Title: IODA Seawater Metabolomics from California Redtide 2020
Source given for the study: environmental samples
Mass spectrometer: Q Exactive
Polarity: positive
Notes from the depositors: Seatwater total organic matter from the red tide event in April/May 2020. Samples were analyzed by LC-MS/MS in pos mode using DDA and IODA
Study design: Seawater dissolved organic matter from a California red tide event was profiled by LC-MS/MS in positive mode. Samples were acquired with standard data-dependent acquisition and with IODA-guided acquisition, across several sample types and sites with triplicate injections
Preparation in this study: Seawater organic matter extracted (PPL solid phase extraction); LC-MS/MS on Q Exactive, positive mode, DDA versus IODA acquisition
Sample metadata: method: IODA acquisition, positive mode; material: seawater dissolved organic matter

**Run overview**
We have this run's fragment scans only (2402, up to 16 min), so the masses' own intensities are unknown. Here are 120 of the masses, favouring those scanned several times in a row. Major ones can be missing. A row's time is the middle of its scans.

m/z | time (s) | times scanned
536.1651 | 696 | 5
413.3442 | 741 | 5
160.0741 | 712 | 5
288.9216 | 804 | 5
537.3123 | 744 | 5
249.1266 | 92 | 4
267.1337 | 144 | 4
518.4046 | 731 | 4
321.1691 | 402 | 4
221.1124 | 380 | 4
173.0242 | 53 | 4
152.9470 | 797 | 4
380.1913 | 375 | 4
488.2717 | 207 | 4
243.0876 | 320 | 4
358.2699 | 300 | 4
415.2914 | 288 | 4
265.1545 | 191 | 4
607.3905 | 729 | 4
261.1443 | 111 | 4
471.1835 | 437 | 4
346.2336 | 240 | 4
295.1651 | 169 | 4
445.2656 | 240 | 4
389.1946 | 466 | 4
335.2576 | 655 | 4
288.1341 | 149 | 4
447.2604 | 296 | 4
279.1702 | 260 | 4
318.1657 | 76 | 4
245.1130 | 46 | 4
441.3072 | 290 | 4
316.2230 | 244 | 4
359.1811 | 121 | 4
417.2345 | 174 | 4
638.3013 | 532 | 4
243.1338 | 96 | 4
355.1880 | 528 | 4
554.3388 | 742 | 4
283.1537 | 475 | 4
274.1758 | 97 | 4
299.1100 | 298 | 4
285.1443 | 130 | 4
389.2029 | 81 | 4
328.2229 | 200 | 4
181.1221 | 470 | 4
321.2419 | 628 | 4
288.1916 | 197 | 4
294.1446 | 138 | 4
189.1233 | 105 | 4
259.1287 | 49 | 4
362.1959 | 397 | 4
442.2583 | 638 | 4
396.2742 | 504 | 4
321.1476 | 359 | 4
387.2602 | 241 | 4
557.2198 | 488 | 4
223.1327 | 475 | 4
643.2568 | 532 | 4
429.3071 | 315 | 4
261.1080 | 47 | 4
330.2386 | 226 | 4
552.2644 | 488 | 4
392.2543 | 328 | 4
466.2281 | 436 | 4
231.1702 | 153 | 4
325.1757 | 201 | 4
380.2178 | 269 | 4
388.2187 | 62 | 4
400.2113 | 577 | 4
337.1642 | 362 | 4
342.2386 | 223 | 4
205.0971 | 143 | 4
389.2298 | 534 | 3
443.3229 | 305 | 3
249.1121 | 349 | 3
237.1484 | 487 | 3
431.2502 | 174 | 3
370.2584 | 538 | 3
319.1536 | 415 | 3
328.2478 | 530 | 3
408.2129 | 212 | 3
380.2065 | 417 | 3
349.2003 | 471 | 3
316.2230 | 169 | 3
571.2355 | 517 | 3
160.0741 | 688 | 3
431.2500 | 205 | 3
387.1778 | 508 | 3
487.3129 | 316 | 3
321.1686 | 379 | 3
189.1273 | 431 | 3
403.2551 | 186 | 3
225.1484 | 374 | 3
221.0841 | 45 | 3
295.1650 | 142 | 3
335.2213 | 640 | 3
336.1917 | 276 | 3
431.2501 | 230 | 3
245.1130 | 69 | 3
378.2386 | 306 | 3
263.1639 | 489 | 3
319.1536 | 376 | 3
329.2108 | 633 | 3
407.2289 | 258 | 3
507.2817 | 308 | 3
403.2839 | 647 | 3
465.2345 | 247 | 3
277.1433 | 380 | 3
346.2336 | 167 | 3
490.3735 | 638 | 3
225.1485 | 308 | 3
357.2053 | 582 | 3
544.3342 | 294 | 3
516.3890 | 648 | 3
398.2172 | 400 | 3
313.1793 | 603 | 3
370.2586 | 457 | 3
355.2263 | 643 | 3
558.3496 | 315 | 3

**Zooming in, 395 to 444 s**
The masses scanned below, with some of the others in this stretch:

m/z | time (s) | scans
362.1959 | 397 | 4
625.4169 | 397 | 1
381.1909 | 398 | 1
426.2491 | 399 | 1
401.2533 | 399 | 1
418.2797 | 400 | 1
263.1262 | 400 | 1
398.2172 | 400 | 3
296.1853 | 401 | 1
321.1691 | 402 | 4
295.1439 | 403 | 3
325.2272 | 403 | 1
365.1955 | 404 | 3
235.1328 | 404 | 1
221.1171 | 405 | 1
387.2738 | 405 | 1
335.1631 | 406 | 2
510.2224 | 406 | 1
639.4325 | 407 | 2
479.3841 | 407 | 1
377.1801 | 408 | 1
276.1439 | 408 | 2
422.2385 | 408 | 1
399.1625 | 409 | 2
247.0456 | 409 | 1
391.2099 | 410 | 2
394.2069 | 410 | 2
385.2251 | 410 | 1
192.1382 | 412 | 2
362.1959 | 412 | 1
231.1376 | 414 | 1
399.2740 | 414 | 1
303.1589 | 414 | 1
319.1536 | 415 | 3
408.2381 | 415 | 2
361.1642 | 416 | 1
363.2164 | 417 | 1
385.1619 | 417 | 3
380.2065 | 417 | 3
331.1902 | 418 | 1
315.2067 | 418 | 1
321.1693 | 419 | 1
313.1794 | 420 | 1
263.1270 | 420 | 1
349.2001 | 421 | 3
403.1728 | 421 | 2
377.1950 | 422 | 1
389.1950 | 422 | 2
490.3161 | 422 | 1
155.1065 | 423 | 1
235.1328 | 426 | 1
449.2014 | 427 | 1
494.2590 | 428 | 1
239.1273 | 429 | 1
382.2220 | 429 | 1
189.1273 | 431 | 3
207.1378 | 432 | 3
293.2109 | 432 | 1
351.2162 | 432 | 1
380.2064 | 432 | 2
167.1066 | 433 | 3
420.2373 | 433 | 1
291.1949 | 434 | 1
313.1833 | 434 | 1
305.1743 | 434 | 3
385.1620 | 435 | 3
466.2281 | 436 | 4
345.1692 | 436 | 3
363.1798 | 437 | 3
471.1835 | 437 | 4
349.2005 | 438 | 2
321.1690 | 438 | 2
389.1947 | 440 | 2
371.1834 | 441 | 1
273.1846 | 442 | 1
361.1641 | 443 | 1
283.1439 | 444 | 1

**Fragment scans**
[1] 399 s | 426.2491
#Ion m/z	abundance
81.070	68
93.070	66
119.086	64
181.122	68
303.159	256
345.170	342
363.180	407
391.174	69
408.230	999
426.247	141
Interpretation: Low-mass fragments fit 119.086 C9H11+, 93.070 C7H9+, 81.070 C6H9+. Formula: undetermined. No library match.

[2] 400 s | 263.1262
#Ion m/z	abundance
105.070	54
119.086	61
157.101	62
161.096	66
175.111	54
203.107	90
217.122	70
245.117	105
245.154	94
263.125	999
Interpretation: Losses from the precursor: H2O to 245.117, CH2O2 to 217.122, C2H4O2 to 203.107. Low-mass fragments fit 157.101 C12H13+, 119.086 C9H11+, 105.070 C8H9+. Formula: undetermined. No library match.

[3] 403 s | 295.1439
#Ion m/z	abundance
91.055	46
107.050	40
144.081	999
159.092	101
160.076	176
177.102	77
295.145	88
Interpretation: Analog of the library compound (O=C(O)C(Cc1ccccc1)NCCc1c[nH]c2ccccc12); mass difference -14.0157, -CH2. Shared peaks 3, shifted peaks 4. Formula C18H18N2O2, [M+H]+. Suggests one CH2 fewer (demethylated form or lower homolog). The scaffold is a hypothesis.
Annotated peaks:
- 91.055 C7H7+
- 144.081 C10H10N+
- 159.092 C10H11N2+
- 160.076 C10H10NO+
- 295.145 C18H19N2O2+ precursor

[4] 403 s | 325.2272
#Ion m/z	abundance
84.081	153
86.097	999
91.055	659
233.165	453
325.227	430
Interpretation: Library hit: Denatonium; C21H29N2O; [M]+; CC[N+](CC)(CC(=O)Nc1c(C)cccc1C)Cc1ccccc1. Class: Organic acids and derivatives / Carboxylic acids and derivatives.
Annotated peaks:
- 84.081 C5H10N+
- 86.097 C5H12N+
- 91.055 C7H7+ benzyl/tropylium
- 233.165 C14H21N2O+ (loss of C7H8)
- 325.227 C21H29N2O+ precursor

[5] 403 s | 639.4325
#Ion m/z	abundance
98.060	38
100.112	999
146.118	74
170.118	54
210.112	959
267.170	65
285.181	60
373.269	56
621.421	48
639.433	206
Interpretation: Likely formula C33H58N4O8 ([M+H]+, ion C33H59N4O8+). Class: Peptidomimetics.
Candidates for C33H58N4O8 [M+H]+, with the chance of each:
- 0.09 Sporidesmolide-I, CC(C)CC1N=C(O)C(C(C)C)N=C(O)C(C(C)C)OC(=O)C(CC(C)C)N(C)C(=O)C(C(C)C)N=C(O)C(C(C)C)OC1=O
- 0.07 CC(C)CC1NC(=O)C(C(C)C)NC(=O)CC(C)COC(=O)C(CC(C)C)N(C)C(=O)C(C(C)C)NC(=O)C(C(C)C)OC1=O
- 0.84 something else
Annotated peaks:
- 100.112 C6H14N+
- 146.118 C7H16NO2+
- 170.118 C9H16NO2+
- 210.112 C11H16NO3+
- 267.170 C14H23N2O3+
- 285.181 C14H25N2O4+
- 373.269 C19H37N2O5+
- 621.421 C33H57N4O7+ (loss of H2O)
- 639.433 C33H59N4O8+ precursor

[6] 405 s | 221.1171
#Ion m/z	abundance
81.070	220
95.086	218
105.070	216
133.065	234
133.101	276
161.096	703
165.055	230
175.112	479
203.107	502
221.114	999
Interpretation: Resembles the [M+H-2H2O]+ spectrum of Dihydroartemisinin (CC1CCC2C(C)C(O)OC3OC4(C)CCC1C32OO4, m/z 249.1485); the precursor differs by -C2H4. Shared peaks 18, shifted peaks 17. That gives C13H17O3+. The scaffold is a hypothesis.
Annotated peaks:
- 81.070 C6H9+
- 95.086 C7H11+
- 105.070 C8H9+
- 133.065 C9H9O+ (loss of C4H8O2)
- 161.096 C11H13O+ (loss of C2H4O2)
- 175.112 C12H15O+ (loss of CH2O2)
- 203.107 C13H15O2+ (loss of H2O)

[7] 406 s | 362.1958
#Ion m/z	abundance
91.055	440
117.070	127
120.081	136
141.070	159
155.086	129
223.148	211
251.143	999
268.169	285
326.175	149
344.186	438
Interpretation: Ion formula C20H28NO5+; adduct and structure open.
Annotated peaks:
- 91.055 C7H7+
- 117.070 C9H9+
- 120.081 C8H10N+
- 141.070 C11H9+
- 155.086 C12H11+
- 223.148 C17H19+
- 251.143 C18H19O+
- 268.169 C18H22NO+ (loss of C2H6O4)
- 326.175 C20H24NO3+ (loss of 2 H2O)
- 344.186 C20H26NO4+ (loss of H2O)

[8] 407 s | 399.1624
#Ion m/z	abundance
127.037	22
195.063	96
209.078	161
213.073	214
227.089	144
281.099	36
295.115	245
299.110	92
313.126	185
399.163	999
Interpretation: Likely formula C17H28O9 ([M+Na]+, ion C17H28NaO9+). Class: Carboxylic acids and derivatives.
Candidates for C17H28O9 [M+Na]+, with the chance of each:
- 0.20 COC(=O)CC(C)OC(=O)CC(C)OC(=O)CC(C)OC(=O)CC(C)O (in silico)
- 0.80 something else
Annotated peaks:
- 127.037 C4H8NaO3+
- 195.063 C8H12NaO4+
- 209.078 C9H14NaO4+
- 213.073 C8H14NaO5+
- 227.089 C9H16NaO5+
- 281.099 C12H18NaO6+
- 295.115 C13H20NaO6+
- 299.110 C12H20NaO7+
- 313.126 C13H22NaO7+ (loss of C4H6O2)
- 399.163 C17H28NaO9+ precursor

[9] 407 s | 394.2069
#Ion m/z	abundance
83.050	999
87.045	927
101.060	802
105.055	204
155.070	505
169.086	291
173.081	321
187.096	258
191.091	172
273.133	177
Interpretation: Comes out with scan 8, and together they fit one molecule, C17H28O9, as [M+Na]+ there and [M+NH4]+ here. So this ion is probably C17H32NO9+.
Candidates for C17H28O9 [M+NH4]+, with the chance of each:
- 0.09 CCC(O)CC(=O)OC(C)CC(=O)OC(C)CC(=O)OC(C)CC(=O)O (in silico)
- 0.03 COC(=O)CC(C)OC(=O)CC(C)OC(=O)CC(C)OC(=O)CC(C)O (in silico)
- 0.88 something else
Annotated peaks:
- 83.050 C5H7O+
- 87.045 C4H7O2+
- 101.060 C5H9O2+
- 105.055 C4H9O3+
- 155.070 C8H11O3+
- 169.086 C9H13O3+
- 173.081 C8H13O4+
- 187.096 C9H15O4+
- 191.091 C8H15O5+
- 273.133 C13H21O6+

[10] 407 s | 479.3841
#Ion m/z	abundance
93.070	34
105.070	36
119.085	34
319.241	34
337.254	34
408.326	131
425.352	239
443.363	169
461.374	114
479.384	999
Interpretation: [M+H]+ of C28H50N2O4. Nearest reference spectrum Putrescine-CA, CC(CCC(=O)NCCCCN)C1CCC2C3C(O)CC4CC(O)CCC4(C)C3CC(O)C12C; the fit is partial, so an isomer is as likely.
Annotated peaks:
- 105.070 C8H9+
- 119.085 C9H11+
- 408.326 C28H42NO+
- 425.352 C28H45N2O+ (loss of 3 H2O)
- 443.363 C28H47N2O2+ (loss of 2 H2O)
- 461.374 C28H49N2O3+ (loss of H2O)
- 479.384 C28H51N2O4+ precursor

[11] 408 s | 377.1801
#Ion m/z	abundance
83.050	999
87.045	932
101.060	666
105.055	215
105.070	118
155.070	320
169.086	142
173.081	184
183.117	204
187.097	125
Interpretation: Comes out with scan 8, and together they fit one molecule, C17H28O9, as [M+Na]+ there and [M+H]+ here. The ion is then C17H29O9+.
Annotated peaks:
- 83.050 C5H7O+
- 87.045 C4H7O2+
- 101.060 C5H9O2+
- 105.055 C4H9O3+
- 105.070 C8H9+
- 155.070 C8H11O3+
- 169.086 C9H13O3+
- 173.081 C8H13O4+
- 183.117 C14H15+
- 187.097 C9H15O4+

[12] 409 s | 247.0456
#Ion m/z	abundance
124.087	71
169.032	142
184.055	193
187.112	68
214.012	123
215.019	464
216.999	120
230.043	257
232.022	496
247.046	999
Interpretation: Likely formula C10H14O3S2 ([M+H]+, ion C10H15O3S2+).
Candidates for C10H14O3S2 [M+H]+, with the chance of each:
- 0.16 COc1cc([S+](C)[O-])c(OC)cc1SC (in silico)
- 0.84 something else
Annotated peaks:
- 169.032 C8H9O2S+ (loss of C2H6OS)
- 184.055 C9H12O2S+•
- 214.012 C9H10O2S2+•
- 215.019 C9H11O2S2+ (loss of CH4O)
- 216.999 C8H9O3S2+ (loss of C2H6)
- 230.043 C10H14O2S2+•
- 232.022 C9H12O3S2+•
- 247.046 C10H15O3S2+ precursor

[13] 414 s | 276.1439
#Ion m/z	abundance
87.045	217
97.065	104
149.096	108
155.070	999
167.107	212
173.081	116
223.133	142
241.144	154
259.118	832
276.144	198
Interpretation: Ion formula C12H22NO6+; adduct and structure open.
Annotated peaks:
- 87.045 C4H7O2+
- 97.065 C6H9O+
- 149.096 C10H13O+
- 155.070 C8H11O3+
- 167.107 C10H15O2+
- 173.081 C8H13O4+
- 259.118 C12H19O6+ (loss of NH3)
- 276.144 C12H22NO6+ precursor

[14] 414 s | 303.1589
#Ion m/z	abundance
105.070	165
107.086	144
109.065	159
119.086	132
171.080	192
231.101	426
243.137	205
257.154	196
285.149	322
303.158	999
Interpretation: Ion formula C18H23O4+; adduct and structure open.
Annotated peaks:
- 105.070 C8H9+
- 107.086 C8H11+
- 109.065 C7H9O+
- 119.086 C9H11+
- 171.080 C12H11O+
- 231.101 C14H15O3+ (loss of C4H8O)
- 243.137 C16H19O2+ (loss of C2H4O2)
- 257.154 C17H21O2+ (loss of CH2O2)
- 285.149 C18H21O3+ (loss of H2O)
- 303.158 C18H23O4+ precursor

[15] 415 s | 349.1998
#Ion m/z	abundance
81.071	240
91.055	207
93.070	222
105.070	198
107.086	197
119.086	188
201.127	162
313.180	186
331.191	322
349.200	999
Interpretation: Likely formula C20H28O5 ([M+H]+, ion C20H29O5+).
Annotated peaks:
- 81.071 C6H9+
- 91.055 C7H7+
- 93.070 C7H9+
- 105.070 C8H9+
- 107.086 C8H11+
- 119.086 C9H11+
- 201.127 C14H17O+
- 313.180 C20H25O3+ (loss of 2 H2O)
- 331.191 C20H27O4+ (loss of H2O)
- 349.200 C20H29O5+ precursor

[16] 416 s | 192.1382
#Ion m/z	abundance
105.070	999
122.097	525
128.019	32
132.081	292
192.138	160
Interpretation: Likely formula C12H17NO ([M+H]+, ion C12H18NO+).
Candidates for C12H17NO [M+H]+, with the chance of each:
- 0.10 N-Phenethylisobutyramide, CC(C)C(=O)NCCc1ccccc1
- 0.03 C4 0 N-Acyl 2-phenylethylamine, CCCC(=O)NCCc1ccccc1
- 0.87 something else
Annotated peaks:
- 105.070 C8H9+ (loss of C4H9NO)
- 122.097 C8H12N+ (loss of C4H6O)
- 132.081 C9H10N+ (loss of C3H8O)
- 192.138 C12H18NO+ precursor

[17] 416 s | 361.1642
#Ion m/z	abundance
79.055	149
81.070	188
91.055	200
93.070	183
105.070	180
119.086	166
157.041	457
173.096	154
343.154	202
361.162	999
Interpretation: Losses from the precursor: H2O to 343.154. Low-mass fragments fit 119.086 C9H11+, 105.070 C8H9+, 93.070 C7H9+, 91.055 C7H7+, 81.070 C6H9+. Formula: undetermined. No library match.

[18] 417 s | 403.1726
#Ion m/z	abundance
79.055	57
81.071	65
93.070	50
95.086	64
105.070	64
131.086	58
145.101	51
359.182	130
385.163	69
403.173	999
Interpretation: Losses from the precursor: H2O to 385.163, CO2 to 359.182. Low-mass fragments fit 105.070 C8H9+, 95.086 C7H11+, 93.070 C7H9+. Formula: undetermined. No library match.

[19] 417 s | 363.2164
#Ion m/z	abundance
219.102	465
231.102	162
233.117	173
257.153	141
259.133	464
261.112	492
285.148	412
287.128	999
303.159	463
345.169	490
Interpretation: Ion formula probably C21H31O5+.
Annotated peaks:
- 219.102 C13H15O3+
- 231.102 C14H15O3+
- 233.117 C14H17O3+
- 257.153 C17H21O2+
- 259.133 C16H19O3+
- 261.112 C15H17O4+
- 285.148 C18H21O3+
- 303.159 C18H23O4+ (loss of C3H8O)

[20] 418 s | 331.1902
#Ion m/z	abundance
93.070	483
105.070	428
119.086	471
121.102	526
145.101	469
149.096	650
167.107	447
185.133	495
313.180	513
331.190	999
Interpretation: Ion formula C20H27O4+; adduct and structure open.
Annotated peaks:
- 93.070 C7H9+
- 105.070 C8H9+
- 119.086 C9H11+
- 149.096 C10H13O+
- 167.107 C10H15O2+
- 185.133 C14H17+
- 313.180 C20H25O3+ (loss of H2O)
- 331.190 C20H27O4+ precursor

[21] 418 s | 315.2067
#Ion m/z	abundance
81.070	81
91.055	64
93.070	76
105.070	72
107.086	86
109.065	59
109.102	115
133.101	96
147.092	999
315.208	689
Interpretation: Ion formula C19H27N2O2+; adduct and structure open.
Annotated peaks:
- 81.070 C6H9+
- 91.055 C7H7+
- 93.070 C7H9+
- 105.070 C8H9+
- 107.086 C8H11+
- 109.065 C7H9O+
- 109.102 C8H13+
- 147.092 C9H11N2+
- 315.208 C19H27N2O2+ precursor

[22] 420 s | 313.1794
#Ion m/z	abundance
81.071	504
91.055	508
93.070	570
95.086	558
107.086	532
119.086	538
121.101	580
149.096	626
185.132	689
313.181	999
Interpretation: Appears at about the same time as scan 15, and the two masses fit one molecule, C20H28O5, as [M+H]+ there and [M+H-2H2O]+ here. That would make the ion C20H25O3+.
Annotated peaks:
- 81.071 C6H9+
- 91.055 C7H7+
- 93.070 C7H9+
- 95.086 C7H11+
- 107.086 C8H11+
- 119.086 C9H11+
- 149.096 C10H13O+
- 185.132 C14H17+
- 313.181 C20H25O3+ precursor

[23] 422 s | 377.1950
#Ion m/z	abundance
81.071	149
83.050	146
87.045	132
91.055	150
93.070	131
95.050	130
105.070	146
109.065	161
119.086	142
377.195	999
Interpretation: Likely formula C21H28O6 ([M+H]+, ion C21H29O6+).
Annotated peaks:
- 81.071 C6H9+
- 83.050 C5H7O+
- 87.045 C4H7O2+
- 91.055 C7H7+
- 93.070 C7H9+
- 95.050 C6H7O+
- 105.070 C8H9+
- 109.065 C7H9O+
- 119.086 C9H11+
- 377.195 C21H29O6+ precursor

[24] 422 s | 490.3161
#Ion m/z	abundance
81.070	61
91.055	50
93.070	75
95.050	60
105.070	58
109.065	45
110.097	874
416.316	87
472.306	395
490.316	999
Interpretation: Ion formula C28H44NO6+; adduct and structure open.
Annotated peaks:
- 81.070 C6H9+
- 91.055 C7H7+
- 93.070 C7H9+
- 95.050 C6H7O+
- 105.070 C8H9+
- 109.065 C7H9O+
- 110.097 C7H12N+
- 416.316 C26H42NO3+ (loss of C2H2O3)
- 472.306 C28H42NO5+ (loss of H2O)
- 490.316 C28H44NO6+ precursor

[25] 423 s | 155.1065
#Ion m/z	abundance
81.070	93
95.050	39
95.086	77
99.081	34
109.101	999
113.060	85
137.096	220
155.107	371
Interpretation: Likely formula C9H14O2 ([M+H]+, ion C9H15O2+).
Candidates for C9H14O2 [M+H]+, with the chance of each:
- 0.43 2-nonen-4-olide, CCCCCC1C=CC(=O)O1
- 0.05 2-butan-2-yl-2,3-dihydropyran-6-one, CCC(C)C1CC=CC(=O)O1
- 0.03 2-butyl-3-methyl-2H-furan-5-one, CCCCC1OC(=O)C=C1C
- 0.49 something else
Annotated peaks:
- 81.070 C6H9+ (loss of C3H6O2)
- 95.086 C7H11+ (loss of C2H4O2)
- 109.101 C8H13+ (loss of CH2O2)
- 113.060 C6H9O2+ (loss of C3H6)
- 137.096 C9H13O+ (loss of H2O)
- 155.107 C9H15O2+ precursor

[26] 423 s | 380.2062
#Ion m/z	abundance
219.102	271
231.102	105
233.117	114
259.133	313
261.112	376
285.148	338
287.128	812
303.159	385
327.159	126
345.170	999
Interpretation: Likely formula C20H26O6 ([M+NH4]+, ion C20H30NO6+).
Annotated peaks:
- 219.102 C13H15O3+
- 231.102 C14H15O3+
- 233.117 C14H17O3+
- 259.133 C16H19O3+
- 261.112 C15H17O4+
- 285.148 C18H21O3+
- 287.128 C17H19O4+
- 303.159 C18H23O4+ (loss of C2H7NO2)
- 327.159 C20H23O4+ (loss of 2 H2O + NH3)
- 345.170 C20H25O5+ (loss of H2O + NH3)

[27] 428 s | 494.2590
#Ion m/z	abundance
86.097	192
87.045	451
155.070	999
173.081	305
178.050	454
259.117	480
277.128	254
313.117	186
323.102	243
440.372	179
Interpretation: Ion formula C22H40NO11+; adduct and structure open.
Annotated peaks:
- 87.045 C4H7O2+
- 155.070 C8H11O3+
- 173.081 C8H13O4+
- 178.050 C9H8NO3+
- 259.117 C12H19O6+
- 277.128 C12H21O7+

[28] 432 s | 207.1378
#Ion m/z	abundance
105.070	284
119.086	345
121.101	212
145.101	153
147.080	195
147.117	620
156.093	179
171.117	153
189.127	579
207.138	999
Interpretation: Likely formula C13H18O2 ([M+H]+, ion C13H19O2+).
Annotated peaks:
- 105.070 C8H9+
- 119.086 C9H11+ (loss of C4H8O2)
- 147.080 C10H11O+ (loss of C3H8O)
- 147.117 C11H15+ (loss of C2H4O2)
- 156.093 C12H12+•
- 171.117 C13H15+ (loss of 2 H2O)
- 189.127 C13H17O+ (loss of H2O)
- 207.138 C13H19O2+ precursor

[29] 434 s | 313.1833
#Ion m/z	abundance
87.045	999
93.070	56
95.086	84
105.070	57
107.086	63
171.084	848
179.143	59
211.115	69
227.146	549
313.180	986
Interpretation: Tentative formulas, best first: C17H29O3S+ 0.83. Under C17H29O3S+: fragments: 227.146 C13H23OS+, 211.115 C12H19OS+, 179.143 C12H19O+, 171.084 C9H15OS+, 107.086 C8H11+, 105.070 C8H9+, 95.086 C7H11+, 93.070 C7H9+, 87.045 C4H7O2+. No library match.

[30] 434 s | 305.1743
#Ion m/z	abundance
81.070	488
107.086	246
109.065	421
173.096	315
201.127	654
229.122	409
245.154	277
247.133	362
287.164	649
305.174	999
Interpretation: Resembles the [M+H-2H2O]+ spectrum of Dihydroartemisinin (CC1CCC2C(C)C(O)OC3OC4(C)CCC1C32OO4, m/z 249.1485); the precursor differs by +C3H4O. (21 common, 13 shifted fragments) That gives C18H25O4+. The scaffold is a hypothesis.
Annotated peaks:
- 81.070 C6H9+
- 107.086 C8H11+
- 109.065 C7H9O+
- 173.096 C12H13O+
- 201.127 C14H17O+
- 229.122 C15H17O2+ (loss of C3H8O2)
- 245.154 C16H21O2+ (loss of C2H4O2)
- 247.133 C15H19O3+ (loss of C3H6O)
- 287.164 C18H23O3+ (loss of H2O)
- 305.174 C18H25O4+ precursor

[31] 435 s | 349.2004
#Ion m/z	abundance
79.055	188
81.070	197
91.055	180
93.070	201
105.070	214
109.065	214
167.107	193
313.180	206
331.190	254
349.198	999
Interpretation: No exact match. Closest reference: 4-Androsten-11beta-ol-3,17-dione, CC12CC(O)C3C(CCC4=CC(=O)CCC43C)C1CCC2=O ([M+H]+ 303.1955), shifted by +46.0055 (+CH2O2). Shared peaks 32, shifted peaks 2. That gives C20H28O5 ([M+H]+). The scaffold is a hypothesis.
Annotated peaks:
- 79.055 C6H7+
- 81.070 C6H9+
- 91.055 C7H7+
- 93.070 C7H9+
- 105.070 C8H9+
- 109.065 C7H9O+
- 167.107 C10H15O2+
- 349.198 C20H29O5+ precursor

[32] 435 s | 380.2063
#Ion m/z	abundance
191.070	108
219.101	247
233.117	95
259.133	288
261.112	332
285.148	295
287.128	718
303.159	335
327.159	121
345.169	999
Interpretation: Likely formula C20H26O6 ([M+NH4]+, ion C20H30NO6+).
Annotated peaks:
- 191.070 C11H11O3+
- 219.101 C13H15O3+
- 233.117 C14H17O3+
- 259.133 C16H19O3+
- 261.112 C15H17O4+
- 285.148 C18H21O3+
- 287.128 C17H19O4+
- 303.159 C18H23O4+ (loss of C2H7NO2)
- 327.159 C20H23O4+ (loss of 2 H2O + NH3)
- 345.169 C20H25O5+ (loss of H2O + NH3)

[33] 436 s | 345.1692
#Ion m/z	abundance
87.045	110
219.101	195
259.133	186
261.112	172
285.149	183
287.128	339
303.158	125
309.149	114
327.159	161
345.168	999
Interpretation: Ion formula C20H25O5+; adduct and structure open.
Annotated peaks:
- 87.045 C4H7O2+
- 219.101 C13H15O3+
- 259.133 C16H19O3+ (loss of C4H6O2)
- 261.112 C15H17O4+ (loss of C5H8O)
- 285.149 C18H21O3+ (loss of C2H4O2)
- 287.128 C17H19O4+ (loss of C3H6O)
- 303.158 C18H23O4+ (loss of C2H2O)
- 309.149 C20H21O3+ (loss of 2 H2O)
- 327.159 C20H23O4+ (loss of H2O)
- 345.168 C20H25O5+ precursor

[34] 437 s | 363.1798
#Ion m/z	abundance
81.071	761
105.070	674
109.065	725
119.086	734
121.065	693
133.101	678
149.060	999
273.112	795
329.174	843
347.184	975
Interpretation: Ion formula C20H27O6+; adduct and structure open.
Annotated peaks:
- 81.071 C6H9+
- 105.070 C8H9+
- 109.065 C7H9O+
- 119.086 C9H11+
- 121.065 C8H9O+
- 149.060 C9H9O2+
- 273.112 C16H17O4+ (loss of C4H10O2)

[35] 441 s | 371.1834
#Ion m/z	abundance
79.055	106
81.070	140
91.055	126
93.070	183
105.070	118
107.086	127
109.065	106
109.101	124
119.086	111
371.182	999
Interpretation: Comes out with scan 31, and the two masses fit one molecule, C20H28O5, as [M+H]+ there and [M+Na]+ here. So this ion is probably C20H28NaO5+.
Annotated peaks:
- 79.055 C6H7+
- 81.070 C6H9+
- 91.055 C7H7+
- 93.070 C7H9+
- 105.070 C8H9+
- 107.086 C8H11+
- 109.065 C7H9O+
- 109.101 C8H13+
- 119.086 C9H11+
- 371.182 C20H28NaO5+ precursor

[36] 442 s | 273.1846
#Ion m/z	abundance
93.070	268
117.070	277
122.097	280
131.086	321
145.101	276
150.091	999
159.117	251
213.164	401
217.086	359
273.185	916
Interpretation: Ion formula C18H25O2+; adduct and structure open.
Annotated peaks:
- 93.070 C7H9+
- 117.070 C9H9+
- 159.117 C12H15+
- 213.164 C16H21+ (loss of C2H4O2)
- 273.185 C18H25O2+ precursor

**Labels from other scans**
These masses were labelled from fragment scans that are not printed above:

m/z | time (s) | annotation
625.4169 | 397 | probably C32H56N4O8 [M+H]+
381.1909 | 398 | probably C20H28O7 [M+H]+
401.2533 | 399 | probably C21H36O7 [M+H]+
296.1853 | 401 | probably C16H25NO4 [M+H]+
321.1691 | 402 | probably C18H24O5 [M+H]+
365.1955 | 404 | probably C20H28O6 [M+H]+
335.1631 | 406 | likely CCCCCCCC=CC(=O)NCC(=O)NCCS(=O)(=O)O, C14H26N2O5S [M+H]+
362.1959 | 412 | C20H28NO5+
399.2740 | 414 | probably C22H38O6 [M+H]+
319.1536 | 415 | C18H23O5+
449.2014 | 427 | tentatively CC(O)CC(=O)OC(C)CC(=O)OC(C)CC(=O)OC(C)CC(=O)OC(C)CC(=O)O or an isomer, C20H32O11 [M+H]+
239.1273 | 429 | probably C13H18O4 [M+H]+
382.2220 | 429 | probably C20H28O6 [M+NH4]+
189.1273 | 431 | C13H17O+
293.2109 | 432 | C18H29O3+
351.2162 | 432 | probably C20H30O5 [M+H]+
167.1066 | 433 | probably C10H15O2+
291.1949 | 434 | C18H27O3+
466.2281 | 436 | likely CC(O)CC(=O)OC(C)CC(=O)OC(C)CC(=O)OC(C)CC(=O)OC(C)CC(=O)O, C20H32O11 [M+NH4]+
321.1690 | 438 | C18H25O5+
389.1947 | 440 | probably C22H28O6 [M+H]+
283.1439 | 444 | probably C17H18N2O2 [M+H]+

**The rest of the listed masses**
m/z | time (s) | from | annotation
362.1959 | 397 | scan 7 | C20H28NO5+
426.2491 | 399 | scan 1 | not assigned
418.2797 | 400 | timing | probably [M+NH4]+ of the molecule that gives 401.2533 (C21H36O7)
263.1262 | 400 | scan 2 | not assigned
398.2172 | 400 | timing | probably [M+NH4]+ of the molecule that gives 381.1909 (C20H28O7)
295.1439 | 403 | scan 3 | probably C18H18N2O2 [M+H]+
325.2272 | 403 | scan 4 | putatively Denatonium, C21H29N2O [M]+, usually a lab contaminant
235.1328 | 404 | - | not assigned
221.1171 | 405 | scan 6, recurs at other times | C13H17O3+ (perhaps background, or a peak's tail)
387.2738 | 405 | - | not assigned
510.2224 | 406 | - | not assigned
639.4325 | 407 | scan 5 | probably C33H58N4O8 [M+H]+
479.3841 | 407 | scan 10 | tentatively Putrescine-CA or an isomer, C28H50N2O4 [M+H]+
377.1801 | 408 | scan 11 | probably C17H28O9 [M+H]+
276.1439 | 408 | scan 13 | C12H22NO6+
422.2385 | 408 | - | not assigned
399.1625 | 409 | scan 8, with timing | probably [M+Na]+ of the molecule that gives 377.1801 (C17H28O9)
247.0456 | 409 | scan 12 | probably C10H14O3S2 [M+H]+
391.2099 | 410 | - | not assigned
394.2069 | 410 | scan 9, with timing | probably [M+NH4]+ of the molecule that gives 377.1801 (C17H28O9)
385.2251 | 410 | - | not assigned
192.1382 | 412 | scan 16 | probably C12H17NO [M+H]+
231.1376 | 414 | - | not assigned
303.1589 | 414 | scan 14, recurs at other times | C18H23O4+ (perhaps background, or a peak's tail)
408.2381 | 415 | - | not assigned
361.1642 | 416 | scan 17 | not assigned
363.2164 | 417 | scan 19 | tentatively C21H31O5+
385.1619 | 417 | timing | probably [M+Na]+ of the molecule that gives 380.2065 (C20H26O6)
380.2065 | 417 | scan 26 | probably C20H26O6 [M+NH4]+
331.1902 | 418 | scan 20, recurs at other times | C20H27O4+ (perhaps background, or a peak's tail)
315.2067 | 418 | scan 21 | C19H27N2O2+
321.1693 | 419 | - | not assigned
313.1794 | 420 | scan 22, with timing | probably [M+H-2H2O]+ of the molecule that gives 349.2001 (C20H28O5)
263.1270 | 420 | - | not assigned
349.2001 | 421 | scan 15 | probably C20H28O5 [M+H]+
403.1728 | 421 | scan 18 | not assigned
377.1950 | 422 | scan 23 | probably C21H28O6 [M+H]+
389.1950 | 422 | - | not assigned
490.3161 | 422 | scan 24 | C28H44NO6+
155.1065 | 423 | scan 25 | probably C9H14O2 [M+H]+
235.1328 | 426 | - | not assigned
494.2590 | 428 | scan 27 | C22H40NO11+
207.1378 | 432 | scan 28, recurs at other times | probably C13H18O2 [M+H]+ (perhaps background, or a peak's tail)
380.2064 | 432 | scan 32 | probably C20H26O6 [M+NH4]+
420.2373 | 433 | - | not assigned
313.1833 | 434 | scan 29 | not assigned
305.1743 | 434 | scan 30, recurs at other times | C18H25O4+ (perhaps background, or a peak's tail)
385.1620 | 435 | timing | probably [M+Na]+ of the molecule that gives 380.2064 (C20H26O6)
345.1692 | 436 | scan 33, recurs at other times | C20H25O5+ (perhaps background, or a peak's tail)
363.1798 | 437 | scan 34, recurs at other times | C20H27O6+ (perhaps background, or a peak's tail)
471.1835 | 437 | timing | probably [M+Na]+ of the molecule that gives 466.2281 (C20H32O11)
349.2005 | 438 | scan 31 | probably C20H28O5 [M+H]+
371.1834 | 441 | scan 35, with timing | probably [M+Na]+ of the molecule that gives 349.2005 (C20H28O5)
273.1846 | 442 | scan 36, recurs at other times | C18H25O2+ (perhaps background, or a peak's tail)
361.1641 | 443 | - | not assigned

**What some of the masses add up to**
- At 398 s, 2 masses probably come from one molecule, C20H28O7: 381.1909 [M+H]+ and 398.2172 [M+NH4]+.
- At 399 s, 2 masses probably come from one molecule, C21H36O7: 401.2533 [M+H]+ and 418.2797 [M+NH4]+.
- At 408 s, 3 masses probably come from one molecule, C17H28O9: 377.1801 [M+H]+, 399.1625 [M+Na]+ and 394.2069 [M+NH4]+.
- At 417 s, 2 masses probably come from one molecule, C20H26O6: 380.2065 [M+NH4]+ and 385.1619 [M+Na]+.
- At 421 s, 2 masses probably come from one molecule, C20H28O5: 349.2001 [M+H]+ and 313.1794 [M+H-2H2O]+.
- At 432 s, 2 masses probably come from one molecule, C20H26O6: 380.2064 [M+NH4]+ and 385.1620 [M+Na]+.
- At 436 s, 2 masses probably come from one molecule, likely CC(O)CC(=O)OC(C)CC(=O)OC(C)CC(=O)OC(C)CC(=O)OC(C)CC(=O)O (C20H32O11): 466.2281 [M+NH4]+ and 471.1835 [M+Na]+.
- At 438 s, 2 masses probably come from one molecule, C20H28O5: 349.2005 [M+H]+ and 371.1834 [M+Na]+.